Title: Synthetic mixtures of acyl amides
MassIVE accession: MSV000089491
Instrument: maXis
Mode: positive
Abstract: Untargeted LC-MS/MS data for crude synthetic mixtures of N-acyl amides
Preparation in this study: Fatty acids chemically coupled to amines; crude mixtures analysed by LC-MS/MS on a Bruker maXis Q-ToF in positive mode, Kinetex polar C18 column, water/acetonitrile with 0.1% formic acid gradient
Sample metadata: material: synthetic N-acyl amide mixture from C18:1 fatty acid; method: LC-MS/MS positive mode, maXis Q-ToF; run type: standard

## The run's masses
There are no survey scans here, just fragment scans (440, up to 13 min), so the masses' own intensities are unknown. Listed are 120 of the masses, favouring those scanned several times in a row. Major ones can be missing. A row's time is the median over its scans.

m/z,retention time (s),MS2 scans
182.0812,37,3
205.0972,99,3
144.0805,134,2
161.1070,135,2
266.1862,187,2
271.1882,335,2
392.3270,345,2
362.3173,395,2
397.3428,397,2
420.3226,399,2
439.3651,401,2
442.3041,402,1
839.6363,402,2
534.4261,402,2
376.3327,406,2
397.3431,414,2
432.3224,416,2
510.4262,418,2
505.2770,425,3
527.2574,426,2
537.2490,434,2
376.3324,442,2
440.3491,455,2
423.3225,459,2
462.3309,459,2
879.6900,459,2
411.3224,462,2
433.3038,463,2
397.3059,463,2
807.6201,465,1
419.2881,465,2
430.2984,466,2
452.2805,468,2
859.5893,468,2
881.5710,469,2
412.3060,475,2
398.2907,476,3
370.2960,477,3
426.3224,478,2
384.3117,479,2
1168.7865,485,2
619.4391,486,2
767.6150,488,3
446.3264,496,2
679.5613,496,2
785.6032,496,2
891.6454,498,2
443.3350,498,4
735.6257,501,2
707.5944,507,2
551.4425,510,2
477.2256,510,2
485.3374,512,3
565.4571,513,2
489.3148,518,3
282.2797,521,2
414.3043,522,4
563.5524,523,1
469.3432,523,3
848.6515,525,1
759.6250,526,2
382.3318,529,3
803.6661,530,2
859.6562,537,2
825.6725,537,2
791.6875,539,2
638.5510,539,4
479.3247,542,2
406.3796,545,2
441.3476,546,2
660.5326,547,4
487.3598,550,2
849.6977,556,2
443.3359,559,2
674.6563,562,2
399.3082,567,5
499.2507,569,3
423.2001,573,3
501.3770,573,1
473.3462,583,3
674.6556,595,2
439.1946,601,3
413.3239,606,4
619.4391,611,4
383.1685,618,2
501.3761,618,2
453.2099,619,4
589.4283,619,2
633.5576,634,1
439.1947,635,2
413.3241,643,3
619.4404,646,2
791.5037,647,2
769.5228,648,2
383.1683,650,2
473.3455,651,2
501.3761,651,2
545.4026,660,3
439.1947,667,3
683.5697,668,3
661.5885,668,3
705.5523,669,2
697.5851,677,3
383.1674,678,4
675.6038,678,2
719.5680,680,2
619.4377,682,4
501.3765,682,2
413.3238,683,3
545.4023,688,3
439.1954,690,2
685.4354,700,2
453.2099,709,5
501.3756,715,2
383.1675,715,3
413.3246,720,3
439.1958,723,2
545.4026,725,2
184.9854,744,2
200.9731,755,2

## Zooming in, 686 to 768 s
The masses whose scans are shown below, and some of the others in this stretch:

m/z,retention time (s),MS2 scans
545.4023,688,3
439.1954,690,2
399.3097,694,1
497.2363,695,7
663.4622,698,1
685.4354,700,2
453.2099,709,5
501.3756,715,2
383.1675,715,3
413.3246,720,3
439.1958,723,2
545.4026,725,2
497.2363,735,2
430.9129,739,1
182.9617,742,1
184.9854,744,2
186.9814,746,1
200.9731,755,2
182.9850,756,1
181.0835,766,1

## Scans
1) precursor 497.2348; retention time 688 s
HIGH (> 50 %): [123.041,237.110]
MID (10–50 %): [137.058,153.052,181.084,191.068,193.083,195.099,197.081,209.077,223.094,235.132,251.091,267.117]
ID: Best ion formula, uncertain: C23H38NaO10+.
Assigned peaks:
267.117 C21H15+
251.091 C13H15O5+
237.110 C11H18NaO4+
235.132 C14H19O3+
223.094 C10H16NaO4+
195.099 C9H16NaO3+
193.083 C9H14NaO3+
191.068 C9H12NaO3+
181.084 C8H14NaO3+
153.052 C6H10NaO3+
123.041 C5H8NaO2+

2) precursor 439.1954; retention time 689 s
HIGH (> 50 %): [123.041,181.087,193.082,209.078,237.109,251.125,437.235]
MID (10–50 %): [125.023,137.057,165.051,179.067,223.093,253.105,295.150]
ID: No formula scored well. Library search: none.

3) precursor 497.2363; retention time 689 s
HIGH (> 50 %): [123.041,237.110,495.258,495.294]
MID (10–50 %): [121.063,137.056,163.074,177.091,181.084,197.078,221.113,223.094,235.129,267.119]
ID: Ion C23H38NaO10+, likely [M+Na]+ of C23H38O10; structure open. A better scan would help confirm this.
Assigned peaks:
267.119 C12H20NaO5+
237.110 C11H18NaO4+
235.129 C12H20NaO3+
223.094 C10H16NaO4+
197.078 C8H14NaO4+
181.084 C8H14NaO3+
177.091 C11H13O2+
123.041 C5H8NaO2+
121.063 C6H10NaO+

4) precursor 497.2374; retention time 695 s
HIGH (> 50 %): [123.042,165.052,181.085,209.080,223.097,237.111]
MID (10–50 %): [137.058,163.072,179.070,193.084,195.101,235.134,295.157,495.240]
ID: Ion C23H38NaO10+, likely [M+Na]+ of C23H38O10; structure open. A better scan would help confirm this.
Assigned peaks:
237.111 C13H17O4+
223.097 C12H15O4+
209.080 C11H13O4+
195.101 C11H15O3+
193.084 C9H14NaO3+
181.085 C10H13O3+
179.070 C10H11O3+
165.052 C7H10NaO3+
163.072 C8H12NaO2+
137.058 C6H10NaO2+
123.042 C5H8NaO2+

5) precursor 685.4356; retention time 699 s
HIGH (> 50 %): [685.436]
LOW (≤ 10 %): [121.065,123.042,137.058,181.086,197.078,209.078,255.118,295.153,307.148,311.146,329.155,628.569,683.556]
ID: Ion formula C42H63NaO4P+; adduct and structure open. Another ion of the same compound would help confirm this.

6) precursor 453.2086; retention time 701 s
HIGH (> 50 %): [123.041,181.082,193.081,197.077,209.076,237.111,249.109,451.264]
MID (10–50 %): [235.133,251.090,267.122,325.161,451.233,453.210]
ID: Best ion formula, uncertain: C21H34NaO9+. A better scan would help confirm this.
Assigned peaks:
453.210 precursor
325.161 C15H26NaO6+
267.122 C14H19O5+
251.090 C13H15O5+
249.109 C12H18NaO4+
237.111 C13H17O4+
235.133 C14H19O3+
197.077 C8H14NaO4+
181.082 C8H14NaO3+
123.041 C5H8NaO2+

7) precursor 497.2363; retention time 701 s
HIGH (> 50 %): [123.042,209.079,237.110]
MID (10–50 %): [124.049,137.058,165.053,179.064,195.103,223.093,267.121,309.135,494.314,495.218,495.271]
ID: Ion C23H38NaO10+, likely [M+Na]+ of C23H38O10; structure open. A better scan would help confirm this.
Assigned peaks:
237.110 C11H18NaO4+
223.093 C10H16NaO4+
209.079 C11H13O4+
165.053 C7H10NaO3+
123.042 C5H8NaO2+

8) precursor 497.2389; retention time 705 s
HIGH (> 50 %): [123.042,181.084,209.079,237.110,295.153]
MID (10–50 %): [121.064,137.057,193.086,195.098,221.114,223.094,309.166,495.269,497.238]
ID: Best ion formula, uncertain: C23H38NaO10+.
Assigned peaks:
497.238 precursor
309.166 C15H26NaO5+
295.153 C16H23O5+
237.110 C11H18NaO4+
223.094 C10H16NaO4+
221.114 C11H18NaO3+
209.079 C11H13O4+
195.098 C9H16NaO3+
193.086 C11H13O3+
181.084 C8H14NaO3+
137.057 C6H10NaO2+
123.042 C5H8NaO2+
121.064 C8H9O+

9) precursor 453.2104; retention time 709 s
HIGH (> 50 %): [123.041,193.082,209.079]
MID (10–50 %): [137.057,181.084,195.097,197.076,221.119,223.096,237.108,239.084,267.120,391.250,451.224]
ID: Ion C21H34NaO9+, likely [M+Na]+ of C21H34O9; structure open.
Assigned peaks:
267.120 C12H20NaO5+
239.084 C19H11+
237.108 C11H18NaO4+
223.096 C12H15O4+
209.079 C9H14NaO4+
181.084 C8H14NaO3+
137.057 C6H10NaO2+
123.041 C5H8NaO2+

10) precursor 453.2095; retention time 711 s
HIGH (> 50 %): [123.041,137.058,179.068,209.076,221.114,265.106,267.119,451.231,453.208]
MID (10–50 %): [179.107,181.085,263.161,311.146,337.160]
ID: Best ion formula, uncertain: C21H34NaO9+. A better scan would help confirm this.
Assigned peaks:
453.208 precursor
337.160 C16H26NaO6+
311.146 C14H24NaO6+
267.119 C12H20NaO5+
265.106 C14H17O5+
263.161 C14H24NaO3+
221.114 C11H18NaO3+
181.085 C10H13O3+
179.107 C11H15O2+
179.068 C8H12NaO3+
137.058 C6H10NaO2+
123.041 C5H8NaO2+

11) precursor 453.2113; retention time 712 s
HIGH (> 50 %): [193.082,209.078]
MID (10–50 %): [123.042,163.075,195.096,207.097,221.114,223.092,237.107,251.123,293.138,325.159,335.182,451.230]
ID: Best ion formula, uncertain: C21H34NaO9+. A better scan would help confirm this.
Assigned peaks:
335.182 C17H28NaO5+
293.138 C16H21O5+
221.114 C11H18NaO3+
209.078 C9H14NaO4+
163.075 C10H11O2+
123.042 C5H8NaO2+

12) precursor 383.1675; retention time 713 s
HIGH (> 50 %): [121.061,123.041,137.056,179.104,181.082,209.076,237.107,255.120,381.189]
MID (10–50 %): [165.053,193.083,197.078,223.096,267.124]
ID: Ion C17H28NaO8+, likely [M+Na]+ of C17H28O8; structure open.
Assigned peaks:
255.120 C11H20NaO5+
223.096 C12H15O4+
197.078 C8H14NaO4+
193.083 C9H14NaO3+
179.104 C9H16NaO2+
165.053 C7H10NaO3+
137.056 C6H10NaO2+
123.041 C5H8NaO2+

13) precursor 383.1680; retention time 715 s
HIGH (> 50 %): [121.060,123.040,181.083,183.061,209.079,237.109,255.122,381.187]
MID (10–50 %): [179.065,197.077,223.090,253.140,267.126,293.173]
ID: Ion C17H28NaO8+, likely [M+Na]+ of C17H28O8; structure open. A better scan would help confirm this.
Assigned peaks:
255.122 C13H19O5+
253.140 C12H22NaO4+
237.109 C11H18NaO4+
209.079 C9H14NaO4+
197.077 C8H14NaO4+
181.083 C8H14NaO3+

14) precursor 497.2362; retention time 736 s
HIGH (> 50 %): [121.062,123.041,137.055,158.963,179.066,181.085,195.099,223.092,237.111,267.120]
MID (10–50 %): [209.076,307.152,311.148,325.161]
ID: Ion C23H38NaO10+, likely [M+Na]+ of C23H38O10; structure open. A better scan would help confirm this.
Assigned peaks:
325.161 C15H26NaO6+
311.148 C16H23O6+
267.120 C12H20NaO5+
237.111 C13H17O4+
223.092 C10H16NaO4+
195.099 C9H16NaO3+
181.085 C10H13O3+
123.041 C5H8NaO2+
121.062 C6H10NaO+

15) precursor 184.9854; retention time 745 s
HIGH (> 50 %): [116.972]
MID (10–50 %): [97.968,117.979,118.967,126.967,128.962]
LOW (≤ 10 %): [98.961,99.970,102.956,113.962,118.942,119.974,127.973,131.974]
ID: Likely inorganic or metal-containing ion.

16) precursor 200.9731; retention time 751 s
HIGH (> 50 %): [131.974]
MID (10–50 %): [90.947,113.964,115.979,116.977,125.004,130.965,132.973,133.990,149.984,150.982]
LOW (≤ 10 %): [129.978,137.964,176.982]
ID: Likely inorganic or metal-containing ion.

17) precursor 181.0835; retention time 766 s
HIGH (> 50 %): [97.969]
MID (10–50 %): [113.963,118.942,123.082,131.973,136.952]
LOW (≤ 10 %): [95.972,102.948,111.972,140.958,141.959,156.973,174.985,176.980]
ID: Likely inorganic or metal-containing ion.

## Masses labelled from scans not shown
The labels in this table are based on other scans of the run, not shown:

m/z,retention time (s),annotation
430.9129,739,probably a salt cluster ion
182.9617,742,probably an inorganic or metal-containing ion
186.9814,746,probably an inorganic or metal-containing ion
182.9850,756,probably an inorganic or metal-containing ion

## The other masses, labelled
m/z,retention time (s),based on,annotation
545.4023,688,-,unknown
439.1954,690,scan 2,unknown
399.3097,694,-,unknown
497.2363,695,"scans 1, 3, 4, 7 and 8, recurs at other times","probably C23H38O10 [M+Na]+ (perhaps background, or a peak's tail)"
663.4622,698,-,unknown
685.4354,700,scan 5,probably C42H63NaO4P+
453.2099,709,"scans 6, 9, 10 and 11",probably C21H34O9 [M+Na]+
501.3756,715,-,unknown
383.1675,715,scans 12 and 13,probably C17H28O8 [M+Na]+
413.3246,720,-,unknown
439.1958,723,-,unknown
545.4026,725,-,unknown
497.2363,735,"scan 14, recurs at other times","probably C23H38O10 [M+Na]+ (perhaps background, or a peak's tail)"
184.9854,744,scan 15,probably an inorganic or metal-containing ion
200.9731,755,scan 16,probably an inorganic or metal-containing ion
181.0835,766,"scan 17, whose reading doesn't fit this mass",unknown